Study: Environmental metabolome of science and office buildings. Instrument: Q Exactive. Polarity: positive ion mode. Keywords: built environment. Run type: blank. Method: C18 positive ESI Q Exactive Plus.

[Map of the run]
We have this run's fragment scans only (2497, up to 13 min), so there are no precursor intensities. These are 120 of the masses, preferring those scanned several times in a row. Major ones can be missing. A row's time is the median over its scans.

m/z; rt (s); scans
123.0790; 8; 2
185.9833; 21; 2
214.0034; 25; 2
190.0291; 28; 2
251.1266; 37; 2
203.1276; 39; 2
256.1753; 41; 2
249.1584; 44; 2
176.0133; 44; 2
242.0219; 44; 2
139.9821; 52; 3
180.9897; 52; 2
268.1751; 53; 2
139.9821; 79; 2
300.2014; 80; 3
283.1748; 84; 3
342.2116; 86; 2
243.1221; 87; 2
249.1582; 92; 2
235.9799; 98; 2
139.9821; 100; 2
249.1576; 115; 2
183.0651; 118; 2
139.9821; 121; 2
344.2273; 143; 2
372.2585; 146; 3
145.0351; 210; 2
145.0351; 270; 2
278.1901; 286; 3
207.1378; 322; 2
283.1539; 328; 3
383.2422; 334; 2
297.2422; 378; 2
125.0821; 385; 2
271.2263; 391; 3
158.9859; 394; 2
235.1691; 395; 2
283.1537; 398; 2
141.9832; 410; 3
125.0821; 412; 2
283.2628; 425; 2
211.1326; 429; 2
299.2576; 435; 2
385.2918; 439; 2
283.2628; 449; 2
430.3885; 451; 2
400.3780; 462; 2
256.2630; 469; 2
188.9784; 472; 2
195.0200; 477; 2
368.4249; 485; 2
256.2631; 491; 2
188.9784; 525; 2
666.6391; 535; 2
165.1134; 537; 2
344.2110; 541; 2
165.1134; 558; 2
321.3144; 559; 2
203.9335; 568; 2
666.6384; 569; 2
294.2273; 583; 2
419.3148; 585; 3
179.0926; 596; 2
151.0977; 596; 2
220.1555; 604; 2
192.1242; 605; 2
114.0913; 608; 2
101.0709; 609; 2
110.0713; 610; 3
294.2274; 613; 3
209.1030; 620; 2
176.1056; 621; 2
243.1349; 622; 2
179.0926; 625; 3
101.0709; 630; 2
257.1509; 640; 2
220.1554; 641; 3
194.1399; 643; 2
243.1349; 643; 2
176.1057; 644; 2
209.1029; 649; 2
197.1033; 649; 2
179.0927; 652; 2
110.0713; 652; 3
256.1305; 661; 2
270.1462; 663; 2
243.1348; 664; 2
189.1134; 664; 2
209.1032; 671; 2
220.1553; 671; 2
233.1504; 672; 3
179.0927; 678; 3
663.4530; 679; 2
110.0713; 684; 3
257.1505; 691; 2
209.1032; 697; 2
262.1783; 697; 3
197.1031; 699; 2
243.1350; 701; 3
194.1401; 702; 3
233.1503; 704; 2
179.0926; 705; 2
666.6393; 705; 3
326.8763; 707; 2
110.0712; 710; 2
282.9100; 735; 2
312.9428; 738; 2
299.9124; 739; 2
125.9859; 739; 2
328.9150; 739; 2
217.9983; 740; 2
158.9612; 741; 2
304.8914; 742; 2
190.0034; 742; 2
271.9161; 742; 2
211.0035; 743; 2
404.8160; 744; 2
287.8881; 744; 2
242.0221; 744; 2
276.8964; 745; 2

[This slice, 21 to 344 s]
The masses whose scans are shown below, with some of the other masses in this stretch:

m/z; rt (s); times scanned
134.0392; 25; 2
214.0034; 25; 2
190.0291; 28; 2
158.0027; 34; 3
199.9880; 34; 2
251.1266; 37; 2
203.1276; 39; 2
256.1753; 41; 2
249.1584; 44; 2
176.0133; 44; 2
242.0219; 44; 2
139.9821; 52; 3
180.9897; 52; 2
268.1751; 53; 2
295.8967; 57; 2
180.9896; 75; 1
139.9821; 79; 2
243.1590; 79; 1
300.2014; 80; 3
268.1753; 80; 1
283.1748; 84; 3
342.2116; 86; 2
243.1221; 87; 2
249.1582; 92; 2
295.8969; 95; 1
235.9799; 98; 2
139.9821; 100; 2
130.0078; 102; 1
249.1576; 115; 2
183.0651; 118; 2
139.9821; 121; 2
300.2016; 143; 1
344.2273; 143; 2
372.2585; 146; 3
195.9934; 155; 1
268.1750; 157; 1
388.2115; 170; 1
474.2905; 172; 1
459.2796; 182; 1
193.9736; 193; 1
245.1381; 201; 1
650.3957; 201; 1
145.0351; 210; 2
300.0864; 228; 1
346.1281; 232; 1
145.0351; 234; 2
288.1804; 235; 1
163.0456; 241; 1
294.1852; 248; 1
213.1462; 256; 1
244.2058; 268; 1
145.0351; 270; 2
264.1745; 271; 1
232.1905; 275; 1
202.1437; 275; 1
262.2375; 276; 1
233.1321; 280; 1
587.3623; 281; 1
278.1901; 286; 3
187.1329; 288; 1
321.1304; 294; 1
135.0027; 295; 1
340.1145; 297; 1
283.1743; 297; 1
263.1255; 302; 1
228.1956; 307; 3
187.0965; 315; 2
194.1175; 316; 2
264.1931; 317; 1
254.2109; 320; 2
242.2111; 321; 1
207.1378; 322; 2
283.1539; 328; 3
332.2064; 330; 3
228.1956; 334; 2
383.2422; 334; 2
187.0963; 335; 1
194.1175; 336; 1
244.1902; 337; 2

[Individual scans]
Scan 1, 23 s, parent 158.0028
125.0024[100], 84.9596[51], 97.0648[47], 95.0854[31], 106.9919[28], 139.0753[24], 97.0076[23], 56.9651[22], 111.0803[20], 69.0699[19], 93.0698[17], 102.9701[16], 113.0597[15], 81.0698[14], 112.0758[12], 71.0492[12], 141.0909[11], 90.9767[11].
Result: Unknown.

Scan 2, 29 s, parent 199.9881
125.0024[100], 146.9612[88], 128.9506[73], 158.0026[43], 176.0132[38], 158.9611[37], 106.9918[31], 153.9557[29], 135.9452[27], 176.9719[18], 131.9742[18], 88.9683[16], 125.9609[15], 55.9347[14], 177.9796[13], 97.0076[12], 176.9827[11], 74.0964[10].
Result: Reads as iron adduct ion (FeC5H8N2O3+). (p = 0.95)

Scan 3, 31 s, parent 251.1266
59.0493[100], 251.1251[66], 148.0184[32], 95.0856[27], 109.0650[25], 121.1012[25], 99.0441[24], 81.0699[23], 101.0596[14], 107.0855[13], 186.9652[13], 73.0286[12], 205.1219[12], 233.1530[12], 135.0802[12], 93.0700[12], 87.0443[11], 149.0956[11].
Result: Mass differences fit CH2O2 to 205.1219. Low-mass fragments fit 149.0956 C10H13O+, 135.0802 C9H11O+, 121.1012 C9H13+, 109.0650 C7H9O+, 107.0855 C8H11+, 101.0596 C5H9O2+, 99.0441 C5H7O2+, 95.0856 C7H11+, 93.0700 C7H9+, 87.0443 C4H7O2+, 81.0699 C6H9+, 73.0286 C3H5O2+, 59.0493 C3H7O+.

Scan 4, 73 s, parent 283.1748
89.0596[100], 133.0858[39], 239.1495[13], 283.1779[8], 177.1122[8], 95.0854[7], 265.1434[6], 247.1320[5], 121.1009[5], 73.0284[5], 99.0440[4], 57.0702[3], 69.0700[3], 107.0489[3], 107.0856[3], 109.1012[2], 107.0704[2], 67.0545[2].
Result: Ion formula C12H27O7+; adduct and structure open. (p = 1.00). Class: Organooxygen compounds.
Annotated peaks: 283.1779 C12H27O7+ precursor; 239.1495 C10H23O6+ (C2H4O lost); 177.1122 C8H17O4+ (C4H10O3 lost); 133.0858 C6H13O3+ (C6H14O4 lost); 121.1009 C9H13+; 99.0440 C5H7O2+; 95.0854 C7H11+; 89.0596 C4H9O2+ (C8H18O5 lost); 73.0284 C3H5O2+

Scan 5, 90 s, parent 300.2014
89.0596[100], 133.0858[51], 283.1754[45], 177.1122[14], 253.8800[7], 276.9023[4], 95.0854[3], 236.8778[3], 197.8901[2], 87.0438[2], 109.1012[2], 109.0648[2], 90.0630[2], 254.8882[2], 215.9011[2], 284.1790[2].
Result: Best structure, with high confidence: Hexaethylene glycol, OCCOCCOCCOCCOCCOCCO (C12H26O7, [M+NH4]+). (p = 0.92). Class: Organooxygen compounds.
Chance of each structure for C12H26O7 [M+NH4]+: 92% Hexaethylene glycol, OCCOCCOCCOCCOCCOCCO; 8% none of these
Annotated peaks: 283.1754 C12H27O7+ (NH3 lost); 133.0858 C6H13O3+; 89.0596 C4H9O2+

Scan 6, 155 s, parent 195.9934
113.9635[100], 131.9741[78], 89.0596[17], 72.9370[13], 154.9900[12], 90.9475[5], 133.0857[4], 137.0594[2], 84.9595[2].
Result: Reads as inorganic or metal-containing ion. (p = 0.80)

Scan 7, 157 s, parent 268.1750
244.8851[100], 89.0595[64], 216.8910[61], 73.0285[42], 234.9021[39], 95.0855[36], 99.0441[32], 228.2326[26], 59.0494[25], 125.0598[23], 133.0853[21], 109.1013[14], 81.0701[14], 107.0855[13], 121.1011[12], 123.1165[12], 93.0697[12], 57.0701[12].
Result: Tentative composition C11H26NO6+. The call may need more than this one scan. (p = 0.68).
Chance of each structure for C11H22O6 [M+NH4]+: 9% 3-[2-[2-[2-(2-hydroxyethoxy)ethoxy]ethoxy]ethoxy]propanal, O=CCCOCCOCCOCCOCCO; 6% CCOCCOCCOCCOCCOC=O (in silico); 4% 2-[2-[2-[2-(oxiran-2-ylmethoxy)ethoxy]ethoxy]ethoxy]ethanol, OCCOCCOCCOCCOCC1CO1; 81% none of these
Annotated peaks: 133.0853 C6H13O3+ (C5H13NO3 lost); 125.0598 C7H9O2+; 123.1165 C9H15+; 121.1011 C9H13+; 109.1013 C8H13+; 107.0855 C8H11+; 99.0441 C5H7O2+; 95.0855 C7H11+; 93.0697 C7H9+; 89.0595 C4H9O2+ (C7H17NO4 lost); 81.0701 C6H9+; 73.0285 C3H5O2+; 59.0494 C3H7O+; 57.0701 C4H9+

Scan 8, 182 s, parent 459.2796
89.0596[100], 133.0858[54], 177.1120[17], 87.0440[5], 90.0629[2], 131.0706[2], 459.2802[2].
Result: Ion formula C20H43O11+; adduct and structure open. (p = 0.99). Class: Organooxygen compounds.
Annotated peaks: 459.2802 C20H43O11+ precursor; 177.1120 C8H17O4+; 133.0858 C6H13O3+; 89.0596 C4H9O2+; 87.0440 C4H7O2+

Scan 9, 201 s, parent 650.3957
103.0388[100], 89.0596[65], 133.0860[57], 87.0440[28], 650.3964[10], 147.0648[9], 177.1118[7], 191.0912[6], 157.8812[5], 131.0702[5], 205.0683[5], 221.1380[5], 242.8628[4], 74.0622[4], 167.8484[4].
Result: C28H60NO15+; most likely C28H56O15 as [M+NH4]+. No structure assigned. (p = 0.97). Class: Carboxylic acids and derivatives.
Chance of each structure for C28H56O15 [M+NH4]+: 6% CCOC(=O)COCCOCCOCCOCCOCCOCCOCCOCCOCCOCCOCCOCCO (in silico); 4% COC(=O)CCOCCOCCOCCOCCOCCOCCOCCOCCOCCOCCOCCOCCO; 90% none of these
Annotated peaks: 650.3964 C28H60NO15+ precursor; 221.1380 C10H21O5+; 191.0912 C8H15O5+; 177.1118 C8H17O4+; 147.0648 C6H11O4+; 133.0860 C6H13O3+; 131.0702 C6H11O3+; 103.0388 C4H7O3+; 89.0596 C4H9O2+; 87.0440 C4H7O2+

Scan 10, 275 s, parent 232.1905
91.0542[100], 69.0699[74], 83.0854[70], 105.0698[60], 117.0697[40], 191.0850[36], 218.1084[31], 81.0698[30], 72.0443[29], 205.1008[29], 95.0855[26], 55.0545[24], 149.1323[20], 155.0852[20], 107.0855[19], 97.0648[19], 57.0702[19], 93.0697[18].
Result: Ion formula C12H26NO3+; adduct and structure open. (p = 1.00).
Annotated peaks: 149.1323 C11H17+; 117.0697 C9H9+; 107.0855 C8H11+; 105.0698 C8H9+; 97.0648 C6H9O+; 95.0855 C7H11+; 93.0697 C7H9+; 91.0542 C7H7+; 83.0854 C6H11+ (C6H15NO3 lost); 81.0698 C6H9+; 72.0443 C3H6NO+ (C9H20O2 lost); 69.0699 C5H9+ (C7H17NO3 lost); 57.0702 C4H9+ (C8H17NO3 lost); 55.0545 C4H7+ (C8H19NO3 lost)

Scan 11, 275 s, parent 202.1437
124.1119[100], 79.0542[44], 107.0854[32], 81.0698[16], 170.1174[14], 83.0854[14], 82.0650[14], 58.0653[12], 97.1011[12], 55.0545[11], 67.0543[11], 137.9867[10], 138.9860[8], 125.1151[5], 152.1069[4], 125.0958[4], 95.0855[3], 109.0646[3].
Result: C10H20NO3+; most likely C10H19NO3 as [M+H]+. No structure assigned. (p = 0.84).
Annotated peaks: 170.1174 C9H16NO2+ (CH4O lost); 152.1069 C9H14NO+; 124.1119 C8H14N+ (C2H6O3 lost); 107.0854 C8H11+; 97.1011 C7H13+ (C3H7NO3 lost); 83.0854 C6H11+ (C4H9NO3 lost); 82.0650 C5H8N+ (C5H12O3 lost); 81.0698 C6H9+ (C4H11NO3 lost); 79.0542 C6H7+; 67.0543 C5H7+ (C5H13NO3 lost); 58.0653 C3H8N+ (C7H12O3 lost); 55.0545 C4H7+ (C6H13NO3 lost)

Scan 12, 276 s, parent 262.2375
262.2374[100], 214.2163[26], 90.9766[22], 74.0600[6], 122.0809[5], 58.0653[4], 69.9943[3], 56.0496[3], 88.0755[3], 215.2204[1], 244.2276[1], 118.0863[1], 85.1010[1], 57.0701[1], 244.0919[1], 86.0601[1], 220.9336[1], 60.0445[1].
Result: Ion formula C14H32NO3+; adduct and structure open. (p = 0.94). Class: Organonitrogen compounds.
Chance of each structure for C14H32NO3 [M]+: 15% CCCCCCCCCC[N+](O)(CCO)CCO (in silico); 85% none of these
Annotated peaks: 262.2374 C14H32NO3+ precursor; 244.2276 C14H30NO2+ (H2O lost); 214.2163 C13H28NO+ (CH4O2 lost); 122.0809 C4H12NO3+ (C10H20 lost); 118.0863 C5H12NO2+ (C9H20O lost); 88.0755 C4H10NO+ (C10H22O2 lost); 74.0600 C3H8NO+ (C11H24O2 lost); 58.0653 C3H8N+; 56.0496 C3H6N+

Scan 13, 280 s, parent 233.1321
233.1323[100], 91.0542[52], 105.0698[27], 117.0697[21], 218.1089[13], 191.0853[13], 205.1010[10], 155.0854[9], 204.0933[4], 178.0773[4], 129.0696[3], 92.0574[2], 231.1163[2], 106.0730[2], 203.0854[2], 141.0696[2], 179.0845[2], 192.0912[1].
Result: Ion formula C18H17+; adduct and structure open. Possibly formed in the source. (p = 1.00).
Annotated peaks: 233.1323 C18H17+ precursor; 218.1089 C17H14+•; 205.1010 C16H13+ (C2H4 lost); 191.0853 C15H11+ (C3H6 lost); 155.0854 C12H11+ (C6H6 lost); 129.0696 C10H9+ (C8H8 lost); 117.0697 C9H9+ (C9H8 lost); 105.0698 C8H9+ (C10H8 lost); 91.0542 C7H7+ (C11H10 lost)

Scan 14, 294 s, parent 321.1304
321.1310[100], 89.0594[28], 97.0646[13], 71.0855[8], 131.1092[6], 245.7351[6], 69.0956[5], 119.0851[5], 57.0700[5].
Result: Tentative composition C12H26KO7+. Another ion of the same compound would help confirm this. (p = 0.62).
Annotated peaks: 321.1310 C12H26KO7+ precursor; 119.0851 C9H11+; 97.0646 C6H9O+; 89.0594 C4H9O2+; 71.0855 C5H11+; 57.0700 C4H9+

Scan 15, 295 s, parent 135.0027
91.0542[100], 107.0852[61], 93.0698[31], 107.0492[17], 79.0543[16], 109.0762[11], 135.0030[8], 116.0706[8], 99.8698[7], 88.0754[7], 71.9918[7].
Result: Unknown.

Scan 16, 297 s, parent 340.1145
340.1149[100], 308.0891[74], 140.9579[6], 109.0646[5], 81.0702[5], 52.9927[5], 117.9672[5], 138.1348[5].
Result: Tentative composition C17H19NNaO5+. Another ion of the same compound would help confirm this. (p = 0.68).
Annotated peaks: 340.1149 C17H19NNaO5+ precursor; 308.0891 C16H15NNaO4+ (CH4O lost); 109.0646 C7H9O+; 81.0702 C6H9+

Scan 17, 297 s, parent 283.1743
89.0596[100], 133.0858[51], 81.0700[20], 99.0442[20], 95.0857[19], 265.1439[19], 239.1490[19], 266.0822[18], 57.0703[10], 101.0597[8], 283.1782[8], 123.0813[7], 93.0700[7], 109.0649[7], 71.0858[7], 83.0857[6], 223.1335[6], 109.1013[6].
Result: Likely Hexaethylene glycol, OCCOCCOCCOCCOCCOCCO (C12H26O7, [M+H]+). A better scan would help confirm this. (p = 0.73).
Chance of each structure for C12H26O7 [M+H]+: 73% Hexaethylene glycol, OCCOCCOCCOCCOCCOCCO; 4% OCCOCC(CCO)(COCCO)COCCO; 23% none of these
Annotated peaks: 283.1782 C12H27O7+ precursor; 239.1490 C10H23O6+ (C2H4O lost); 133.0858 C6H13O3+ (C6H14O4 lost); 123.0813 C8H11O+; 109.1013 C8H13+; 109.0649 C7H9O+; 101.0597 C5H9O2+; 99.0442 C5H7O2+; 95.0857 C7H11+; 93.0700 C7H9+; 89.0596 C4H9O2+ (C8H18O5 lost); 83.0857 C6H11+; 81.0700 C6H9+; 71.0858 C5H11+; 57.0703 C4H9+

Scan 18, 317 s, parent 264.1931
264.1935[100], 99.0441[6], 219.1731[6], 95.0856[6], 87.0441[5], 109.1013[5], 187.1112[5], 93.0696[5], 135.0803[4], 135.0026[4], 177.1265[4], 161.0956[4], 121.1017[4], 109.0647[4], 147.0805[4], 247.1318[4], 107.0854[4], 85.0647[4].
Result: Ion formula C14H27NNaO2+; adduct and structure open. Another ion of the same compound would help confirm this. (p = 0.97).
Annotated peaks: 264.1935 C14H27NNaO2+ precursor; 177.1265 C12H17O+; 135.0803 C9H11O+; 121.1017 C9H13+; 109.1013 C8H13+ (C6H14NNaO2 lost); 109.0647 C7H9O+; 107.0854 C8H11+; 99.0441 C5H7O2+ (C9H20NNa lost); 95.0856 C7H11+ (C7H16NNaO2 lost); 93.0696 C7H9+; 87.0441 C4H7O2+ (C10H20NNa lost); 85.0647 C5H9O+ (C9H18NNaO lost)

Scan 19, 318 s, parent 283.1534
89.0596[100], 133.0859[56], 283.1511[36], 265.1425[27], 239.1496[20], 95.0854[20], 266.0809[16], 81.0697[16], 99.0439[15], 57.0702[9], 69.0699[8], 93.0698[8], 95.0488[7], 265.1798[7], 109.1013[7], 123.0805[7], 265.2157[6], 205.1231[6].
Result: C15H23O5+; most likely C15H22O5 as [M+H]+. No structure assigned. (p = 0.87).
Annotated peaks: 283.1511 C15H23O5+ precursor; 265.1425 C15H21O4+ (H2O lost); 205.1231 C13H17O2+ (C2H6O3 lost); 133.0859 C6H13O3+ (C9H10O2 lost); 123.0805 C8H11O+ (C7H12O4 lost); 109.1013 C8H13+ (C7H10O5 lost); 99.0439 C5H7O2+ (C10H16O3 lost); 95.0854 C7H11+ (C8H12O5 lost); 95.0488 C6H7O+ (C9H16O4 lost); 93.0698 C7H9+ (C8H14O5 lost); 89.0596 C4H9O2+ (C11H14O3 lost); 81.0697 C6H9+; 69.0699 C5H9+; 57.0702 C4H9+

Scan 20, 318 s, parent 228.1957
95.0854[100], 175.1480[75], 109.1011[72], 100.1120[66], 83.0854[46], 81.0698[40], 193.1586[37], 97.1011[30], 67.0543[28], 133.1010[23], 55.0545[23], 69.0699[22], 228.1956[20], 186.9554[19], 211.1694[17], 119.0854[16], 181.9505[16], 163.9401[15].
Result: Ion formula C13H26NO2+; adduct and structure open. (p = 1.00).
Annotated peaks: 228.1956 C13H26NO2+ precursor; 211.1694 C13H23O2+ (NH3 lost); 193.1586 C13H21O+ (H2O + NH3 lost); 175.1480 C13H19+ (2 H2O + NH3 lost); 133.1010 C10H13+; 119.0854 C9H11+; 109.1011 C8H13+ (C5H13NO2 lost); 100.1120 C6H14N+ (C7H12O2 lost); 97.1011 C7H13+ (C6H13NO2 lost); 95.0854 C7H11+ (C6H15NO2 lost); 83.0854 C6H11+ (C7H15NO2 lost); 81.0698 C6H9+ (C7H17NO2 lost); 69.0699 C5H9+ (C8H17NO2 lost); 67.0543 C5H7+ (C8H19NO2 lost); 55.0545 C4H7+ (C9H19NO2 lost)

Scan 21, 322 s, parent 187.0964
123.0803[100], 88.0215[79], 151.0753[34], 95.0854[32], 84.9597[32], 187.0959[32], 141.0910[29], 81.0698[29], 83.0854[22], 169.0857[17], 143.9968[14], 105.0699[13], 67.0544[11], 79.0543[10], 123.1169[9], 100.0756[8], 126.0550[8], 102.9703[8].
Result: C9H15O4+; most likely C9H14O4 as [M+H]+. No structure assigned. (p = 0.91).
Annotated peaks: 187.0959 C9H15O4+ precursor; 169.0857 C9H13O3+ (H2O lost); 151.0753 C9H11O2+ (2 H2O lost); 141.0910 C8H13O2+ (CH2O2 lost); 123.0803 C8H11O+ (CH2O2 + H2O lost); 105.0699 C8H9+; 95.0854 C7H11+ (C2H4O4 lost); 83.0854 C6H11+ (C3H4O4 lost); 81.0698 C6H9+ (C3H6O4 lost); 79.0543 C6H7+ (C3H8O4 lost); 67.0544 C5H7+ (C4H8O4 lost)

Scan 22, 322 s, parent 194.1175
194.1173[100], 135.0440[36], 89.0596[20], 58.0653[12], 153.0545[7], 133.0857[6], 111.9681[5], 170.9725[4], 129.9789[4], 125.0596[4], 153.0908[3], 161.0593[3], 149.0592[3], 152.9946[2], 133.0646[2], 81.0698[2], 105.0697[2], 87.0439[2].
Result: Ion formula C11H16NO2+; adduct and structure open. (p = 1.00).
Chance of each structure for C11H16NO2 [M]+: 15% (4-carboxyphenyl)methyl-trimethylazanium, C[N+](C)(C)Cc1ccc(C(=O)O)cc1; 85% none of these
Annotated peaks: 194.1173 C11H16NO2+ precursor; 153.0908 C9H13O2+ (C2H3N lost); 149.0592 C9H9O2+ (C2H7N lost); 135.0440 C8H7O2+ (C3H9N lost); 133.0646 C9H9O+ (C2H7NO lost); 125.0596 C7H9O2+ (C4H7N lost); 105.0697 C8H9+ (C3H7NO2 lost); 87.0439 C4H7O2+ (C7H9N lost); 81.0698 C6H9+ (C5H7NO2 lost); 58.0653 C3H8N+ (C8H8O2 lost)

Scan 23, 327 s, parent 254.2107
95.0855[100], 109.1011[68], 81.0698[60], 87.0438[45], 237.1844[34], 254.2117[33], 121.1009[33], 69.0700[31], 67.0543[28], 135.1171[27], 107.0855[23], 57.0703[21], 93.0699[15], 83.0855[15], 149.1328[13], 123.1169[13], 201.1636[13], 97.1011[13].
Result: Ion formula C15H28NO2+; adduct and structure open. (p = 1.00).
Annotated peaks: 254.2117 C15H28NO2+ precursor; 237.1844 C15H25O2+ (NH3 lost); 201.1636 C15H21+ (2 H2O + NH3 lost); 149.1328 C11H17+ (C4H11NO2 lost); 135.1171 C10H15+ (C5H13NO2 lost); 123.1169 C9H15+ (C6H13NO2 lost); 121.1009 C9H13+ (C6H15NO2 lost); 109.1011 C8H13+ (C7H15NO2 lost); 107.0855 C8H11+ (C7H17NO2 lost); 97.1011 C7H13+ (C8H15NO2 lost); 95.0855 C7H11+ (C8H17NO2 lost); 93.0699 C7H9+ (C8H19NO2 lost); 87.0438 C4H7O2+ (C11H21N lost); 83.0855 C6H11+ (C9H17NO2 lost); 81.0698 C6H9+ (C9H19NO2 lost); 69.0700 C5H9+ (C10H19NO2 lost); 67.0543 C5H7+ (C10H21NO2 lost); 57.0703 C4H9+ (C11H19NO2 lost)

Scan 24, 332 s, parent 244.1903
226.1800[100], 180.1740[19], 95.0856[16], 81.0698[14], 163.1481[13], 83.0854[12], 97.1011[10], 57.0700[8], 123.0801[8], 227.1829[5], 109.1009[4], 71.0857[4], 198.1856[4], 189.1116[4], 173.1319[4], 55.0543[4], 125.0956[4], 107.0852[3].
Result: C13H26NO3+; most likely C13H25NO3 as [M+H]+. No structure assigned. (p = 0.95). Class: Fatty Acyls.
Chance of each structure for C13H25NO3 [M+H]+: 21% 13-amino-13-oxotridecanoic acid, NC(=O)CCCCCCCCCCCC(=O)O (in silico); 79% none of these
Annotated peaks: 226.1800 C13H24NO2+ (H2O lost); 180.1740 C12H22N+ (CH2O2 + H2O lost); 163.1481 C12H19+; 123.0801 C8H11O+; 109.1009 C8H13+ (C5H13NO3 lost); 97.1011 C7H13+ (C6H13NO3 lost); 95.0856 C7H11+ (C6H15NO3 lost); 83.0854 C6H11+ (C7H15NO3 lost); 81.0698 C6H9+ (C7H17NO3 lost); 71.0857 C5H11+ (C8H15NO3 lost); 57.0700 C4H9+ (C9H17NO3 lost)

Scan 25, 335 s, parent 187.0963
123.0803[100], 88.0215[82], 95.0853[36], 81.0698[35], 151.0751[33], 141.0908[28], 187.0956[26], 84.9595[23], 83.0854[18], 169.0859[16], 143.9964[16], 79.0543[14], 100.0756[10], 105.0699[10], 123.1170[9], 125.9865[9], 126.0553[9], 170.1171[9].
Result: C9H15O4+; most likely C9H14O4 as [M+H]+. No structure assigned. (p = 0.91).
Annotated peaks: 187.0956 C9H15O4+ precursor; 169.0859 C9H13O3+ (H2O lost); 151.0751 C9H11O2+ (2 H2O lost); 141.0908 C8H13O2+ (CH2O2 lost); 123.0803 C8H11O+ (CH2O2 + H2O lost); 105.0699 C8H9+; 95.0853 C7H11+ (C2H4O4 lost); 83.0854 C6H11+ (C3H4O4 lost); 81.0698 C6H9+ (C3H6O4 lost); 79.0543 C6H7+ (C3H8O4 lost)

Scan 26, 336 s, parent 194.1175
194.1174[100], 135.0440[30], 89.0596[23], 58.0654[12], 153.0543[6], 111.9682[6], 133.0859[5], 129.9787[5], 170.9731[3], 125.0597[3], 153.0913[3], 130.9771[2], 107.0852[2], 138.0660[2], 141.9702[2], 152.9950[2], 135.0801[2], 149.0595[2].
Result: Ion formula C11H16NO2+; adduct and structure open. (p = 1.00).
Chance of each structure for C11H16NO2 [M]+: 15% (4-carboxyphenyl)methyl-trimethylazanium, C[N+](C)(C)Cc1ccc(C(=O)O)cc1; 85% none of these
Annotated peaks: 194.1174 C11H16NO2+ precursor; 153.0913 C9H13O2+ (C2H3N lost); 149.0595 C9H9O2+ (C2H7N lost); 135.0801 C9H11O+ (C2H5NO lost); 135.0440 C8H7O2+ (C3H9N lost); 125.0597 C7H9O2+ (C4H7N lost); 107.0852 C8H11+ (C3H5NO2 lost); 58.0654 C3H8N+ (C8H8O2 lost)

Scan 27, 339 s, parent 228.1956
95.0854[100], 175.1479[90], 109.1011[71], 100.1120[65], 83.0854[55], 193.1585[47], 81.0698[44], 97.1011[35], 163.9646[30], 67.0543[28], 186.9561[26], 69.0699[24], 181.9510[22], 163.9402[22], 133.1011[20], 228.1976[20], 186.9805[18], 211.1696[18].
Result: Ion formula C13H26NO2+; adduct and structure open. (p = 1.00).
Annotated peaks: 228.1976 C13H26NO2+ precursor; 211.1696 C13H23O2+ (NH3 lost); 193.1585 C13H21O+ (H2O + NH3 lost); 175.1479 C13H19+ (2 H2O + NH3 lost); 133.1011 C10H13+; 109.1011 C8H13+ (C5H13NO2 lost); 100.1120 C6H14N+ (C7H12O2 lost); 97.1011 C7H13+ (C6H13NO2 lost); 95.0854 C7H11+ (C6H15NO2 lost); 83.0854 C6H11+ (C7H15NO2 lost); 81.0698 C6H9+ (C7H17NO2 lost); 69.0699 C5H9+ (C8H17NO2 lost); 67.0543 C5H7+ (C8H19NO2 lost)

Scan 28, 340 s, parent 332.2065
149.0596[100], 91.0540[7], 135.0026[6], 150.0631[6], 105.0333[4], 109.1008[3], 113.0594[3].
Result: Tentative composition C16H30NO6+. The call may need more than this one scan. (p = 0.79).
Annotated peaks: 149.0596 C9H9O2+; 91.0540 C7H7+

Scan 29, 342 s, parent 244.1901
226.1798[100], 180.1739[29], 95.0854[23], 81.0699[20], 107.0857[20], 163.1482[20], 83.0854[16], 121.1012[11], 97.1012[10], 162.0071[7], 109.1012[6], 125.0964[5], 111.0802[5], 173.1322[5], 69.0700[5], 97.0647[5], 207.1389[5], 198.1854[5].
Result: C13H26NO3+; most likely C13H25NO3 as [M+H]+. No structure assigned. (p = 0.96). Class: Fatty Acyls.
Chance of each structure for C13H25NO3 [M+H]+: 21% 13-amino-13-oxotridecanoic acid, NC(=O)CCCCCCCCCCCC(=O)O (in silico); 79% none of these
Annotated peaks: 226.1798 C13H24NO2+ (H2O lost); 198.1854 C12H24NO+ (CH2O2 lost); 180.1739 C12H22N+ (CH2O2 + H2O lost); 173.1322 C13H17+; 163.1482 C12H19+; 125.0964 C8H13O+ (C5H13NO2 lost); 121.1012 C9H13+; 111.0802 C7H11O+ (C6H15NO2 lost); 109.1012 C8H13+ (C5H13NO3 lost); 107.0857 C8H11+; 97.1012 C7H13+ (C6H13NO3 lost); 97.0647 C6H9O+ (C7H17NO2 lost); 95.0854 C7H11+ (C6H15NO3 lost); 83.0854 C6H11+ (C7H15NO3 lost); 81.0699 C6H9+ (C7H17NO3 lost); 69.0700 C5H9+ (C8H17NO3 lost)

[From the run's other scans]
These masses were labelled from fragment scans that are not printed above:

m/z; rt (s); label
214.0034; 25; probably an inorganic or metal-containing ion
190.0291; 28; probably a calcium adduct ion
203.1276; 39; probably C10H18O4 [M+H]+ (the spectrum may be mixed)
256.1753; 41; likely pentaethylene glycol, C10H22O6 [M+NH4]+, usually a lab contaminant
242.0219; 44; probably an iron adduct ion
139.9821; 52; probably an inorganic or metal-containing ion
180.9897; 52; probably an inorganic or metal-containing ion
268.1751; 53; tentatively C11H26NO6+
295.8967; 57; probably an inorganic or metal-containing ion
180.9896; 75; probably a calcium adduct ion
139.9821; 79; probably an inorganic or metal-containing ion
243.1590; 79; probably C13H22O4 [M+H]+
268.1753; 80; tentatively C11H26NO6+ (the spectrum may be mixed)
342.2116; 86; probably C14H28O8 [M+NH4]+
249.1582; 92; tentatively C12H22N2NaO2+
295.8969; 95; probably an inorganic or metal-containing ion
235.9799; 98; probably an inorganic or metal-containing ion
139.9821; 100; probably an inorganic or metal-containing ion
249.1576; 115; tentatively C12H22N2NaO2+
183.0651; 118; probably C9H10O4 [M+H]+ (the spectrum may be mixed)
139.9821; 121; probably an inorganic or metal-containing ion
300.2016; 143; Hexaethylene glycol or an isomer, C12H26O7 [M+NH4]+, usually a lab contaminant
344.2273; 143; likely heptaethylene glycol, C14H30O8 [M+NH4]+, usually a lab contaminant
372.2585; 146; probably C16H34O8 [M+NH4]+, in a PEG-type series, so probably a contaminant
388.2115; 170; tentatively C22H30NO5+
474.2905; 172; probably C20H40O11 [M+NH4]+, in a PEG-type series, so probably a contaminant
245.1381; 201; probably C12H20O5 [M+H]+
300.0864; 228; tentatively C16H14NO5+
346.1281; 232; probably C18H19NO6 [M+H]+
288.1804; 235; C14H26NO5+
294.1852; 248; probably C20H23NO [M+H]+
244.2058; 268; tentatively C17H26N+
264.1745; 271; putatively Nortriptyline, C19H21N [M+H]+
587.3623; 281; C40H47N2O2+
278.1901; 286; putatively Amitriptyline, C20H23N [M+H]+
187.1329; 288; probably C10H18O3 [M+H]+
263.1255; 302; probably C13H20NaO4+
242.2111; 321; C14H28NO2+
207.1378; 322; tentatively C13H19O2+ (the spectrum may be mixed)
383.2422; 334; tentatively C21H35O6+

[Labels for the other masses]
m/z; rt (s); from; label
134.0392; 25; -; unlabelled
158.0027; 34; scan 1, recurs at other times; unlabelled (perhaps background, or a peak's tail)
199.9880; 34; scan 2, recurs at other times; probably an iron adduct ion (perhaps background, or a peak's tail)
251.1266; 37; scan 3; unlabelled
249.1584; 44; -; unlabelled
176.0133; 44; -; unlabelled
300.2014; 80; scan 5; Hexaethylene glycol, C12H26O7 [M+NH4]+, usually a lab contaminant
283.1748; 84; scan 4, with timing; probably [M+H]+ of the molecule that gives 300.2014 (Hexaethylene glycol), usually a lab contaminant
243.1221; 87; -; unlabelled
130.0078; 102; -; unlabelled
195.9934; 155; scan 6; probably an inorganic or metal-containing ion
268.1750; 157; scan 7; tentatively C11H26NO6+
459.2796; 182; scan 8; C20H43O11+
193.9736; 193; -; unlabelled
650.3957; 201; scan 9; probably C28H56O15 [M+NH4]+, in a PEG-type series, so probably a contaminant
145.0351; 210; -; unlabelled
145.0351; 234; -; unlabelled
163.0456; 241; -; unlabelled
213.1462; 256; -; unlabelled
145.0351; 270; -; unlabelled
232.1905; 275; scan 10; C12H26NO3+
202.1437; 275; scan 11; probably C10H19NO3 [M+H]+
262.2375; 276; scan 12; C14H32NO3+
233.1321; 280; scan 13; C18H17+
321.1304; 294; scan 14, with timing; probably [M+K]+ of the molecule that gives 283.1743 (likely Hexaethylene glycol), usually a lab contaminant
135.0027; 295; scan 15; unlabelled
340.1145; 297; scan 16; tentatively C17H19NNaO5+
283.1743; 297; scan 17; likely Hexaethylene glycol, C12H26O7 [M+H]+, usually a lab contaminant
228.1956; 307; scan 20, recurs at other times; C13H26NO2+ (perhaps background, or a peak's tail)
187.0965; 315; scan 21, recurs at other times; probably C9H14O4 [M+H]+ (perhaps background, or a peak's tail)
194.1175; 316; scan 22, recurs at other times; C11H16NO2+ (perhaps background, or a peak's tail)
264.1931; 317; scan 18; probably C14H27NNaO2+
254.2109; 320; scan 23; C15H28NO2+
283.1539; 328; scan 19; probably C15H22O5 [M+H]+
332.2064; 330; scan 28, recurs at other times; tentatively C16H30NO6+ (perhaps background, or a peak's tail)
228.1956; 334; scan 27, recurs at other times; C13H26NO2+ (perhaps background, or a peak's tail)
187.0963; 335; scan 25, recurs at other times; probably C9H14O4 [M+H]+ (perhaps background, or a peak's tail)
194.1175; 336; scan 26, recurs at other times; C11H16NO2+ (perhaps background, or a peak's tail)
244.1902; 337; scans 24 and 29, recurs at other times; probably C13H25NO3 [M+H]+ (perhaps background, or a peak's tail)

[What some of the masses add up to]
- At 80 s, 2 masses probably come from one molecule, Hexaethylene glycol (C12H26O7), usually a lab contaminant: 300.2014 [M+NH4]+ and 283.1748 [M+H]+.
- At 297 s, 2 masses probably come from one molecule, likely Hexaethylene glycol (C12H26O7), usually a lab contaminant: 283.1743 [M+H]+ and 321.1304 [M+K]+.